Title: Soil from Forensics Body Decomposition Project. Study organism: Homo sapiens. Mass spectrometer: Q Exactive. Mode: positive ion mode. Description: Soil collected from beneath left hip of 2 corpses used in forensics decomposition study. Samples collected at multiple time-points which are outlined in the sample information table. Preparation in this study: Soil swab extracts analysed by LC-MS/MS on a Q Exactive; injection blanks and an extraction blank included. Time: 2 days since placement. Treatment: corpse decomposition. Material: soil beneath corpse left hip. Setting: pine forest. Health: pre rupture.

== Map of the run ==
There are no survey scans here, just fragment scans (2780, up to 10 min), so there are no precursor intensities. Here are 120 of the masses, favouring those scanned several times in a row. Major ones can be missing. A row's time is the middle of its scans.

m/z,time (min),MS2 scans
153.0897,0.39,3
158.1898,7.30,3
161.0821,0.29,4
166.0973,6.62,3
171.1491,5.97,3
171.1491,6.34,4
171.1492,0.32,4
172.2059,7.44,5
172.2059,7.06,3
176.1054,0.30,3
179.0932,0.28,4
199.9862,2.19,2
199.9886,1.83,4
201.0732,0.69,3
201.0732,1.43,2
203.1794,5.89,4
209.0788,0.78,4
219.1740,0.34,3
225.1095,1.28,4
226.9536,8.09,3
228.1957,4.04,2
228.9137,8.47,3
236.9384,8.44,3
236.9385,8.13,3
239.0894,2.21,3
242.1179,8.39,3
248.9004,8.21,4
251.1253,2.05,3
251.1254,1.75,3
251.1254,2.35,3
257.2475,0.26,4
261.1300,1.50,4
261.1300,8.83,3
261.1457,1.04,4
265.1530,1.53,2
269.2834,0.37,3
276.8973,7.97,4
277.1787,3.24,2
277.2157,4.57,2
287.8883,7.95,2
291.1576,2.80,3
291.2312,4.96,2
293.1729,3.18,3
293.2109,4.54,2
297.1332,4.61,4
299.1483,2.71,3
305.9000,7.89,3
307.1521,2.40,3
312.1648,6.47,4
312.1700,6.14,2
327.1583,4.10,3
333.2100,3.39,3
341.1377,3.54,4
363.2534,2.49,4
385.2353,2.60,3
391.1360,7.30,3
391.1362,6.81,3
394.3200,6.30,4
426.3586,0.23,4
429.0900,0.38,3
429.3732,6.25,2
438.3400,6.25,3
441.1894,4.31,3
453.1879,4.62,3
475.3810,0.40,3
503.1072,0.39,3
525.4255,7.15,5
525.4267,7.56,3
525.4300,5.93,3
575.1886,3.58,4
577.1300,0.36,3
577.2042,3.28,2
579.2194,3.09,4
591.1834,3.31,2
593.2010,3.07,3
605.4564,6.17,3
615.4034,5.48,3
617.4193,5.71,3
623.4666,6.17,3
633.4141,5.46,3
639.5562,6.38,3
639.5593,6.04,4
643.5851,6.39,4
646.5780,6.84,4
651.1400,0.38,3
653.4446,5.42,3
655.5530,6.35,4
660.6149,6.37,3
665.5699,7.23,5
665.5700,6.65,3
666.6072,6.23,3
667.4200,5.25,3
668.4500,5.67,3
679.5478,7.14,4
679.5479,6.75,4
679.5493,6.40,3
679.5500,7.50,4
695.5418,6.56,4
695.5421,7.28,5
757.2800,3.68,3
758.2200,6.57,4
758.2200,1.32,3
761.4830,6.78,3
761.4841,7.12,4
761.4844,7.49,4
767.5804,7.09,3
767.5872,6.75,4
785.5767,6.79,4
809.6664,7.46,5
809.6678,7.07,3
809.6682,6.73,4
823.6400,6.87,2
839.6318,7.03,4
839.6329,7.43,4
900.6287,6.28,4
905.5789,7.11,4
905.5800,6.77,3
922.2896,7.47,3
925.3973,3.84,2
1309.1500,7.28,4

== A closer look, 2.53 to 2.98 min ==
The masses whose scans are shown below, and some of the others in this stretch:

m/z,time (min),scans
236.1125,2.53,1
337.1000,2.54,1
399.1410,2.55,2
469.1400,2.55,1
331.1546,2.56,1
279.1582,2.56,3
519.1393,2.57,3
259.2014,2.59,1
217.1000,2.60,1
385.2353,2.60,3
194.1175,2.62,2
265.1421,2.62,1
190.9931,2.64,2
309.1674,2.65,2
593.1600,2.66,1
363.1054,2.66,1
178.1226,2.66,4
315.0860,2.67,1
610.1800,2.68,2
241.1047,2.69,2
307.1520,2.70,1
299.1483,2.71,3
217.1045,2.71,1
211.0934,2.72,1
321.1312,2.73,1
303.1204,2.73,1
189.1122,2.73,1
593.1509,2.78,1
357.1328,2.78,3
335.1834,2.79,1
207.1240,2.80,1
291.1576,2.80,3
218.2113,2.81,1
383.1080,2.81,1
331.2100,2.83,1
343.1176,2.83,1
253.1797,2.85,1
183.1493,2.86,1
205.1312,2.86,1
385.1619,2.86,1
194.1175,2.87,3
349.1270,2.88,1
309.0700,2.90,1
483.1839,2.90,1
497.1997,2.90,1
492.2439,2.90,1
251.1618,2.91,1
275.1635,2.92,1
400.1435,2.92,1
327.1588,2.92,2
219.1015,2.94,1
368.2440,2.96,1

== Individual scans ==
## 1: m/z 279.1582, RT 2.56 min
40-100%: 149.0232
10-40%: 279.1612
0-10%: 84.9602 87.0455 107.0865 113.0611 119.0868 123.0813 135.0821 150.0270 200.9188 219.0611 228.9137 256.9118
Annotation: Likely formula C16H22O4 ([M+H]+, ion C16H23O4+). Confidence 0.94. Class: Benzene and substituted derivatives.
Possible structures for C16H22O4 [M+H]+ (probability): Dibutyl phthalate, CCCCOC(=O)c1ccccc1C(=O)OCCCC: 0.22 | Octyl hydrogen phthalate, CCCCCCCCOC(=O)c1ccccc1C(=O)O: 0.05 | Diisobutyl phthalate, CC(C)COC(=O)c1ccccc1C(=O)OCC(C)C: 0.05 | 2-O-butan-2-yl 1-O-butyl benzene-1,2-dicarboxylate, CCCCOC(=O)c1ccccc1C(=O)OC(C)CC: 0.04 | none of these: 0.64
Peaks: 149.0232 C8H5O3+ | 279.1612 C16H23O4+ precursor

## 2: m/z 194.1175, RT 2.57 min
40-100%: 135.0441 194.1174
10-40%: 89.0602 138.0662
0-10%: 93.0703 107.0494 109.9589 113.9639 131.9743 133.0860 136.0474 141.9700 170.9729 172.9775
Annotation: Ion formula C11H16NO2+; adduct and structure open. Confidence 0.99.
Peaks: 107.0494 C7H7O+ (C4H9NO lost) | 135.0441 C8H7O2+ (C3H9N lost) | 194.1174 C11H16NO2+ precursor

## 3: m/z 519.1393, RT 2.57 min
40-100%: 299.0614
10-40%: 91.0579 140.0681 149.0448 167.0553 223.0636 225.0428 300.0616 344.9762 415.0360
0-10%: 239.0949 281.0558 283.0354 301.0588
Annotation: Reads as siloxane background ion. Confidence 0.95.

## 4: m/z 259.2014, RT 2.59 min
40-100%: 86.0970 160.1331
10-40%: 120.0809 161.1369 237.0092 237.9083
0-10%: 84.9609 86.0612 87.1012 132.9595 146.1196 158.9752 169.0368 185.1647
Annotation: Low-mass fragments fit 86.0970 C5H12N+. Commonly read as 86.0970 (leucine or isoleucine immonium), though other structures fit. Tentative formulas, best first: C13H27N2O3+ 0.39. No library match.

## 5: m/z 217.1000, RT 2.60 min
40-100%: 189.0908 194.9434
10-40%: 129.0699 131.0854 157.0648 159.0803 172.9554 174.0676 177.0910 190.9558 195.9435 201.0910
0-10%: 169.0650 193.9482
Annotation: Low-mass fragments fit 129.0699 C10H9+. No formula scored well. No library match.

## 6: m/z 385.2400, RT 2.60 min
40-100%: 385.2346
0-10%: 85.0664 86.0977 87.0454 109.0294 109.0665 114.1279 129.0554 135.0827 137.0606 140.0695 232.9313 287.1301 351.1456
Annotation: Low-mass fragments fit 137.0606 C8H9O2+, 129.0554 C6H9O3+, 114.1279 C7H16N+. No formula scored well. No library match.

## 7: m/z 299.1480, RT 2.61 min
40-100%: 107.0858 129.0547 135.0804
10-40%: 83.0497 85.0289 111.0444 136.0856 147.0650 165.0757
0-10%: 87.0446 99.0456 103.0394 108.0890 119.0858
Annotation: Likely formula C15H22O6 ([M+H]+, ion C15H23O6+). Confidence 0.97.
Possible structures for C15H22O6 [M+H]+ (probability): Cc1ccc(C2OCC(O)C(C(O)C(O)CO)O2)cc1C: 0.17 | Cc1ccc(C2OC(CO)C(O)C(C(O)CO)O2)cc1C: 0.08 | Cc1ccc(C2OCC(O)C(C(O)C(O)CO)O2)c(C)c1: 0.06 | none of these: 0.69
Peaks: 83.0497 C5H7O+ | 85.0289 C4H5O2+ | 87.0446 C4H7O2+ | 103.0394 C4H7O3+ | 107.0858 C8H11+ | 111.0444 C6H7O2+ | 119.0858 C9H11+ | 129.0547 C6H9O3+ | 135.0804 C9H11O+ | 147.0650 C6H11O4+ | 165.0757 C6H13O5+

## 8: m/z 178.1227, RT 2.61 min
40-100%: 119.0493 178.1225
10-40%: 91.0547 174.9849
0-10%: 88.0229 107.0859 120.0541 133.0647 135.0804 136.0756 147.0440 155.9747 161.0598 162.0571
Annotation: Ion formula C11H16NO+; adduct and structure open. Confidence 1.00.
Peaks: 91.0547 C7H7+ (C4H9NO lost) | 107.0859 C8H11+ (C3H5NO lost) | 119.0493 C8H7O+ (C3H9N lost) | 133.0647 C9H9O+ (C2H7N lost) | 135.0804 C9H11O+ (C2H5N lost) | 136.0756 C8H10NO+ (C3H6 lost) | 178.1225 C11H16NO+ precursor

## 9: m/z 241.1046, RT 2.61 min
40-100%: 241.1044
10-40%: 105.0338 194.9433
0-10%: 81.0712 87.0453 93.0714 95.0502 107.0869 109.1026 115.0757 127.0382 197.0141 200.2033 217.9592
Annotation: Best ion formula, uncertain: C10H18NaO5+. Another ion of the same compound would help confirm this. Confidence 0.72.
Peaks: 95.0502 C6H7O+ | 105.0338 C7H5O+ | 115.0757 C6H11O2+ | 127.0382 C6H7O3+ | 241.1044 C10H18NaO5+ precursor

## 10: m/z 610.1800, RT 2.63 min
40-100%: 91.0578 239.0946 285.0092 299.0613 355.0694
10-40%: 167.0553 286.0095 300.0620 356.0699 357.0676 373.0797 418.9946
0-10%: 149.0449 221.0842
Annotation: Reads as siloxane background ion. Confidence 0.95.

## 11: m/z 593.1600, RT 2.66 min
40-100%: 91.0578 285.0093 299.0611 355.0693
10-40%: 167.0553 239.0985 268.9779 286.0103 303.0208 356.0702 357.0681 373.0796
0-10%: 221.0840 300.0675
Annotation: Reads as siloxane background ion. Confidence 0.95.

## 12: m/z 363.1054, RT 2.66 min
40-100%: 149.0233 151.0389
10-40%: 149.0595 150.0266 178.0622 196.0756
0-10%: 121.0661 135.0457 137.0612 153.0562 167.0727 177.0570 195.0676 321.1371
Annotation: Likely formula C18H18O8 ([M+H]+, ion C18H19O8+). Confidence 0.90.
Possible structures for C18H18O8 [M+H]+ (probability): COc1cc(C(=O)C(CO)Oc2ccc(C(=O)O)cc2OC)ccc1O (in silico): 0.21 | none of these: 0.79
Peaks: 149.0233 C8H5O3+ | 149.0595 C9H9O2+ | 151.0389 C8H7O3+ | 178.0622 C10H10O3+•

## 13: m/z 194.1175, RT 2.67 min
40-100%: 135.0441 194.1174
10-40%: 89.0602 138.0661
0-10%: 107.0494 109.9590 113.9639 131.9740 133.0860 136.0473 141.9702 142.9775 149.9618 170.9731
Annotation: Ion formula C11H16NO2+; adduct and structure open. Confidence 0.99.
Peaks: 107.0494 C7H7O+ (C4H9NO lost) | 135.0441 C8H7O2+ (C3H9N lost) | 194.1174 C11H16NO2+ precursor

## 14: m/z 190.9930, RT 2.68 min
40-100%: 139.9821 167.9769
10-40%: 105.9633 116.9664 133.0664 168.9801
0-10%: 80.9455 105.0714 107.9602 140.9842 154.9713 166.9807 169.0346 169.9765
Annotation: Reads as inorganic or metal-containing ion. Confidence 0.80.

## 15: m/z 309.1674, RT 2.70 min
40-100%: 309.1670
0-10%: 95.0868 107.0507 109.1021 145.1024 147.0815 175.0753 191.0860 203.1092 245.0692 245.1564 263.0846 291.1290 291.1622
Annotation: Low-mass fragments fit 109.1021 C8H13+. No formula scored well. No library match.

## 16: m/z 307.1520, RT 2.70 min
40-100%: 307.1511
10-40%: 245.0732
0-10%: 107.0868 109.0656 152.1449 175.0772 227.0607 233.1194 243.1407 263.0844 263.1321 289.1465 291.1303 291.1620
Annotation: Best ion formula, uncertain: C15H24NaO5+. Another ion of the same compound would help confirm this.

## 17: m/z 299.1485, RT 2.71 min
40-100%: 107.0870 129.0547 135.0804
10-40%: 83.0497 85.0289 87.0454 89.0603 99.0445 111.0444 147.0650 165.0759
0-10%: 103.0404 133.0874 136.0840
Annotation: Likely formula C15H22O6 ([M+H]+, ion C15H23O6+). Confidence 0.95.
Possible structures for C15H22O6 [M+H]+ (probability): Cc1ccc(C2OCC(O)C(C(O)C(O)CO)O2)cc1C: 0.17 | Cc1ccc(C2OC(CO)C(O)C(C(O)CO)O2)cc1C: 0.08 | Cc1ccc(C2OCC(O)C(C(O)C(O)CO)O2)c(C)c1: 0.06 | none of these: 0.69
Peaks: 83.0497 C5H7O+ | 85.0289 C4H5O2+ | 89.0603 C4H9O2+ | 99.0445 C5H7O2+ | 111.0444 C6H7O2+ | 129.0547 C6H9O3+ | 135.0804 C9H11O+ | 147.0650 C6H11O4+ | 165.0759 C6H13O5+

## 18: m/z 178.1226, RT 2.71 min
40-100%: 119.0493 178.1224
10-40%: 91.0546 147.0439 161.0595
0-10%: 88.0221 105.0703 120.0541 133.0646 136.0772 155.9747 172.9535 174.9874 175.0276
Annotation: Ion formula C11H16NO+; adduct and structure open. Confidence 1.00.
Peaks: 91.0546 C7H7+ (C4H9NO lost) | 105.0703 C8H9+ (C3H7NO lost) | 119.0493 C8H7O+ (C3H9N lost) | 133.0646 C9H9O+ (C2H7N lost) | 178.1224 C11H16NO+ precursor

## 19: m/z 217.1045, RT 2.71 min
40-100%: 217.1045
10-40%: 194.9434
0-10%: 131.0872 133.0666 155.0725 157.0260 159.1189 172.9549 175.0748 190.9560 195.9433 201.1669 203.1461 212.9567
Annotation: Reads as inorganic or metal-containing ion. A better scan would help confirm this. Confidence 0.78.

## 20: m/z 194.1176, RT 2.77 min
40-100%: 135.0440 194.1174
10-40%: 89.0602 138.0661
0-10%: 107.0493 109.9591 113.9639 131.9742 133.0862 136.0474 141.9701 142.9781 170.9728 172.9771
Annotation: Ion formula C11H16NO2+; adduct and structure open. Confidence 0.99.
Peaks: 107.0493 C7H7O+ (C4H9NO lost) | 135.0440 C8H7O2+ (C3H9N lost) | 194.1174 C11H16NO2+ precursor

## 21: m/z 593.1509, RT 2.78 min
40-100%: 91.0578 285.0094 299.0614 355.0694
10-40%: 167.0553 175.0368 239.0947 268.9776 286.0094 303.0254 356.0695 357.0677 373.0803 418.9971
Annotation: Reads as siloxane background ion. Confidence 0.95.

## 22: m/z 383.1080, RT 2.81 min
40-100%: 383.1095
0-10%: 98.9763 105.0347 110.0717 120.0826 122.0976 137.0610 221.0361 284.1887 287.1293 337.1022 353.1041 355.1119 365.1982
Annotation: Mass differences fit CH2O2 to 337.1022. No formula scored well. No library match.

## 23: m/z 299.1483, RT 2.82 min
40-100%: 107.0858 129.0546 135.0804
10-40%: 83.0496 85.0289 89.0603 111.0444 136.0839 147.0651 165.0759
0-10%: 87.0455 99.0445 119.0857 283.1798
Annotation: Likely formula C15H22O6 ([M+H]+, ion C15H23O6+). Confidence 0.96.
Possible structures for C15H22O6 [M+H]+ (probability): Cc1ccc(C2OCC(O)C(C(O)C(O)CO)O2)cc1C: 0.17 | Cc1ccc(C2OC(CO)C(O)C(C(O)CO)O2)cc1C: 0.08 | Cc1ccc(C2OCC(O)C(C(O)C(O)CO)O2)c(C)c1: 0.06 | none of these: 0.69
Peaks: 83.0496 C5H7O+ | 85.0289 C4H5O2+ | 89.0603 C4H9O2+ | 99.0445 C5H7O2+ | 107.0858 C8H11+ | 111.0444 C6H7O2+ | 119.0857 C9H11+ | 129.0546 C6H9O3+ | 135.0804 C9H11O+ | 147.0651 C6H11O4+ | 165.0759 C6H13O5+

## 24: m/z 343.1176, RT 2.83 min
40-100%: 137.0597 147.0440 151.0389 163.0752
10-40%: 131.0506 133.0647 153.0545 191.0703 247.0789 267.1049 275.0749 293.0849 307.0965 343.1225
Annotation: Ion formula C19H19O6+; adduct and structure open. Confidence 0.98.
Peaks: 133.0647 C9H9O+ | 137.0597 C8H9O2+ | 147.0440 C9H7O2+ | 151.0389 C8H7O3+ | 153.0545 C8H9O3+ | 163.0752 C10H11O2+ | 191.0703 C11H11O3+ | 307.0965 C19H15O4+ (2 H2O lost)

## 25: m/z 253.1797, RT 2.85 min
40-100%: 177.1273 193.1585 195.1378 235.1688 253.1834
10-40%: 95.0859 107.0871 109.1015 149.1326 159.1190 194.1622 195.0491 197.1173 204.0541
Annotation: Likely formula C15H24O3 ([M+H]+, ion C15H25O3+). Confidence 0.92.
Peaks: 95.0859 C7H11+ | 109.1015 C8H13+ | 149.1326 C11H17+ | 177.1273 C12H17O+ (C3H8O2 lost) | 193.1585 C13H21O+ (C2H4O2 lost) | 195.1378 C12H19O2+ (C3H6O lost) | 197.1173 C11H17O3+ (C4H8 lost) | 235.1688 C15H23O2+ (H2O lost)

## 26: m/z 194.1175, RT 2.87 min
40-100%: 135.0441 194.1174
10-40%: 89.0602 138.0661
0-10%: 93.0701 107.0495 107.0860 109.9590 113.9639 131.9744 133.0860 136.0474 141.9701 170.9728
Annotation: Ion formula C11H16NO2+; adduct and structure open. Confidence 0.99.
Peaks: 107.0495 C7H7O+ (C4H9NO lost) | 135.0441 C8H7O2+ (C3H9N lost) | 194.1174 C11H16NO2+ precursor

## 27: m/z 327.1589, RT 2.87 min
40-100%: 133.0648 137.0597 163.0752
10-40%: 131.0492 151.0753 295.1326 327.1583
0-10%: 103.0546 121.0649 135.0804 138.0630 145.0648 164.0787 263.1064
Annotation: Ion formula C20H23O4+; adduct and structure open. Confidence 1.00.
Peaks: 103.0546 C8H7+ | 121.0649 C8H9O+ | 131.0492 C9H7O+ | 133.0648 C9H9O+ | 135.0804 C9H11O+ | 137.0597 C8H9O2+ | 145.0648 C10H9O+ | 151.0753 C9H11O2+ | 163.0752 C10H11O2+ | 263.1064 C18H15O2+ | 295.1326 C19H19O3+ (CH4O lost) | 327.1583 C20H23O4+ precursor

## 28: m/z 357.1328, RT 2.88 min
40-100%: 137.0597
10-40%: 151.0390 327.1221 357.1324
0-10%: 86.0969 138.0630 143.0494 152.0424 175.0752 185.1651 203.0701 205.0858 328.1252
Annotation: Ion formula C20H21O6+; adduct and structure open. Confidence 1.00.
Peaks: 137.0597 C8H9O2+ | 151.0390 C8H7O3+ | 203.0701 C12H11O3+ | 205.0858 C12H13O3+ | 327.1221 C19H19O5+ (CH2O lost) | 357.1324 C20H21O6+ precursor

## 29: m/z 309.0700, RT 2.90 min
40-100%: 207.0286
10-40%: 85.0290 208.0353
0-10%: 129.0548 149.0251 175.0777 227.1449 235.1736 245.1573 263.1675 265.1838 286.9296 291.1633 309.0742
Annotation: Low-mass fragments fit 129.0548 C6H9O3+, 85.0290 C4H5O2+. Tentative formulas, best first: C14H14FN2O3S+ 0.16. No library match.

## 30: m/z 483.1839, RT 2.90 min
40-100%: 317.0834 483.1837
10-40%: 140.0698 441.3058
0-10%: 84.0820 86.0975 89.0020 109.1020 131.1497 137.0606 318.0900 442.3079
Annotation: Likely formula C21H32O11 ([M+Na]+, ion C21H32NaO11+). A better scan would help confirm this. Confidence 0.92.
Possible structures for C21H32O11 [M+Na]+ (probability): C=C(C)C1CC=C(C(=O)OC2OC(COC3OCC(O)C(O)C3O)C(O)C(O)C2O)CC1: 0.15 | CC1(C)C2CC=C(C(=O)OC3OC(COC4OCC(O)C(O)C4O)C(O)C(O)C3O)C1C2: 0.04 | none of these: 0.81
Peaks: 109.1020 C8H13+ | 137.0606 C8H9O2+ | 317.0834 C11H18NaO9+ | 483.1837 C21H32NaO11+ precursor

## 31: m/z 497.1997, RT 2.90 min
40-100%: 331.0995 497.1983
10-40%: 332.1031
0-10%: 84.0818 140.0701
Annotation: Likely formula C22H34O11 ([M+Na]+, ion C22H34NaO11+). Confidence 0.98.
Peaks: 331.0995 C12H20NaO9+ | 497.1983 C22H34NaO11+ precursor

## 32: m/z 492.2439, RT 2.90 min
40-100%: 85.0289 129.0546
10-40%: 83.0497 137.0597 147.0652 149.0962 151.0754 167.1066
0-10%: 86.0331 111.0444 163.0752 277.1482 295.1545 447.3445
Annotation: Appears at about the same time as scan 31, and the two masses fit one molecule, C22H34O11, as [M+Na]+ there and [M+NH4]+ here. That would make the ion C22H38NO11+.
Peaks: 83.0497 C5H7O+ | 85.0289 C4H5O2+ | 111.0444 C6H7O2+ | 129.0546 C6H9O3+ | 137.0597 C8H9O2+ | 147.0652 C6H11O4+ | 149.0962 C10H13O+ | 151.0754 C9H11O2+ | 163.0752 C10H11O2+ | 167.1066 C10H15O2+ | 295.1545 C16H23O5+

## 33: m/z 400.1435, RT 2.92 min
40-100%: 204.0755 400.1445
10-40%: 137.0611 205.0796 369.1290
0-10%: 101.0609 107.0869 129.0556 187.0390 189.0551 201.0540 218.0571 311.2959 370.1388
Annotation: Best ion formula, uncertain: C20H24NaO7+. The selected precursor is its M+1 isotope peak. Confidence 0.85.

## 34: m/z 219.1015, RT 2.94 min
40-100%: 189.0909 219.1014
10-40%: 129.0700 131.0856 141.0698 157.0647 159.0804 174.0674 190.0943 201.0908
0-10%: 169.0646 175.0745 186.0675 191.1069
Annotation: Ion formula C13H15O3+; adduct and structure open. May be an in-source fragment. Confidence 1.00.
Peaks: 129.0700 C10H9+ (C3H6O3 lost) | 131.0856 C10H11+ (C3H4O3 lost) | 141.0698 C11H9+ (C2H6O3 lost) | 157.0647 C11H9O+ (C2H6O2 lost) | 159.0804 C11H11O+ (C2H4O2 lost) | 169.0646 C12H9O+ | 174.0674 C11H10O2+• | 186.0675 C12H10O2+• | 189.0909 C12H13O2+ (CH2O lost) | 191.1069 C12H15O2+ (CO lost) | 201.0908 C13H13O2+ (H2O lost) | 219.1014 C13H15O3+ precursor

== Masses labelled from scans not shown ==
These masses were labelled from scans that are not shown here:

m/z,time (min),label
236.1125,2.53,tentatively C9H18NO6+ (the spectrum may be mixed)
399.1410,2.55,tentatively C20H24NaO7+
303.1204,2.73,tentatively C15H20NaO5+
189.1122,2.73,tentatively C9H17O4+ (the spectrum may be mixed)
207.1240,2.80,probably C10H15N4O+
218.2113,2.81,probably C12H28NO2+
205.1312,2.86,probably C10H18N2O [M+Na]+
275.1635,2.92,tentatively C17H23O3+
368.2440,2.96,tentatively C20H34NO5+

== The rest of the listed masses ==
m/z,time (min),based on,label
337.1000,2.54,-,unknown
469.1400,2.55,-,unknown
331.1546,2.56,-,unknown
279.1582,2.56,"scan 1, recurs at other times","probably C16H22O4 [M+H]+ (perhaps background, or a peak's tail)"
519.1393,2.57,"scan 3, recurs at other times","probably a siloxane background ion (perhaps background, or a peak's tail)"
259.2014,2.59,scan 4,unknown
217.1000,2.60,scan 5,unknown
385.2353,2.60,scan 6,unknown
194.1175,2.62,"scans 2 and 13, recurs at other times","C11H16NO2+ (perhaps background, or a peak's tail)"
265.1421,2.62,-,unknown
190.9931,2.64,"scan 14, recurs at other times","probably an inorganic or metal-containing ion (perhaps background, or a peak's tail)"
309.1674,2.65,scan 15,unknown
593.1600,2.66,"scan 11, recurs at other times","probably a siloxane background ion (perhaps background, or a peak's tail)"
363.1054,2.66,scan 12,probably C18H18O8 [M+H]+
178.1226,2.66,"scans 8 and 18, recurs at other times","C11H16NO+ (perhaps background, or a peak's tail)"
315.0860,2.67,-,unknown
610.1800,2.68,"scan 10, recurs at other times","probably a siloxane background ion (perhaps background, or a peak's tail)"
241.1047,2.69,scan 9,tentatively C10H18NaO5+
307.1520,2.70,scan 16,tentatively C15H24NaO5+
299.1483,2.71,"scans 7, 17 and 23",probably C15H22O6 [M+H]+
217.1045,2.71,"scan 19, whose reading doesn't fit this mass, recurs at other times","unknown (perhaps background, or a peak's tail)"
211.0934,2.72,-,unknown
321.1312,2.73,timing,probably [M+Na]+ of the molecule that gives 299.1483 (C15H22O6)
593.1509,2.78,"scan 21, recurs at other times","probably a siloxane background ion (perhaps background, or a peak's tail)"
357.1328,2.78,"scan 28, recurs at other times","C20H21O6+ (perhaps background, or a peak's tail)"
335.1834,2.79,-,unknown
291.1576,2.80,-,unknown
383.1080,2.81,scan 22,unknown
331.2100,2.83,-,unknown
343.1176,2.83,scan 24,C19H19O6+
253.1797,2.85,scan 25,probably C15H24O3 [M+H]+
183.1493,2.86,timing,probably [M+H]+ of the molecule that gives 205.1312 (C10H18N2O)
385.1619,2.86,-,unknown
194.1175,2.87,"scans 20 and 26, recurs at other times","C11H16NO2+ (perhaps background, or a peak's tail)"
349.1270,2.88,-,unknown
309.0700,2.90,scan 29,unknown
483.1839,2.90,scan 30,probably C21H32O11 [M+Na]+
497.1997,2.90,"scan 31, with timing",probably [M+Na]+ of the molecule that gives 492.2439 (C22H34O11)
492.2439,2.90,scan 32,probably C22H34O11 [M+NH4]+
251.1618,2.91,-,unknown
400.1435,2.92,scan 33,perhaps an isotope peak of C20H24NaO7+
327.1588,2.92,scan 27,C20H23O4+
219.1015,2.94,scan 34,C13H15O3+

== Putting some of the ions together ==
- At 2.71 min, 2 masses probably come from one molecule, C15H22O6: 299.1483 [M+H]+ and 321.1312 [M+Na]+.
- At 2.86 min, 2 masses probably come from one molecule, C10H18N2O: 205.1312 [M+Na]+ and 183.1493 [M+H]+.
- At 2.90 min, 2 masses probably come from one molecule, C22H34O11: 492.2439 [M+NH4]+ and 497.1997 [M+Na]+.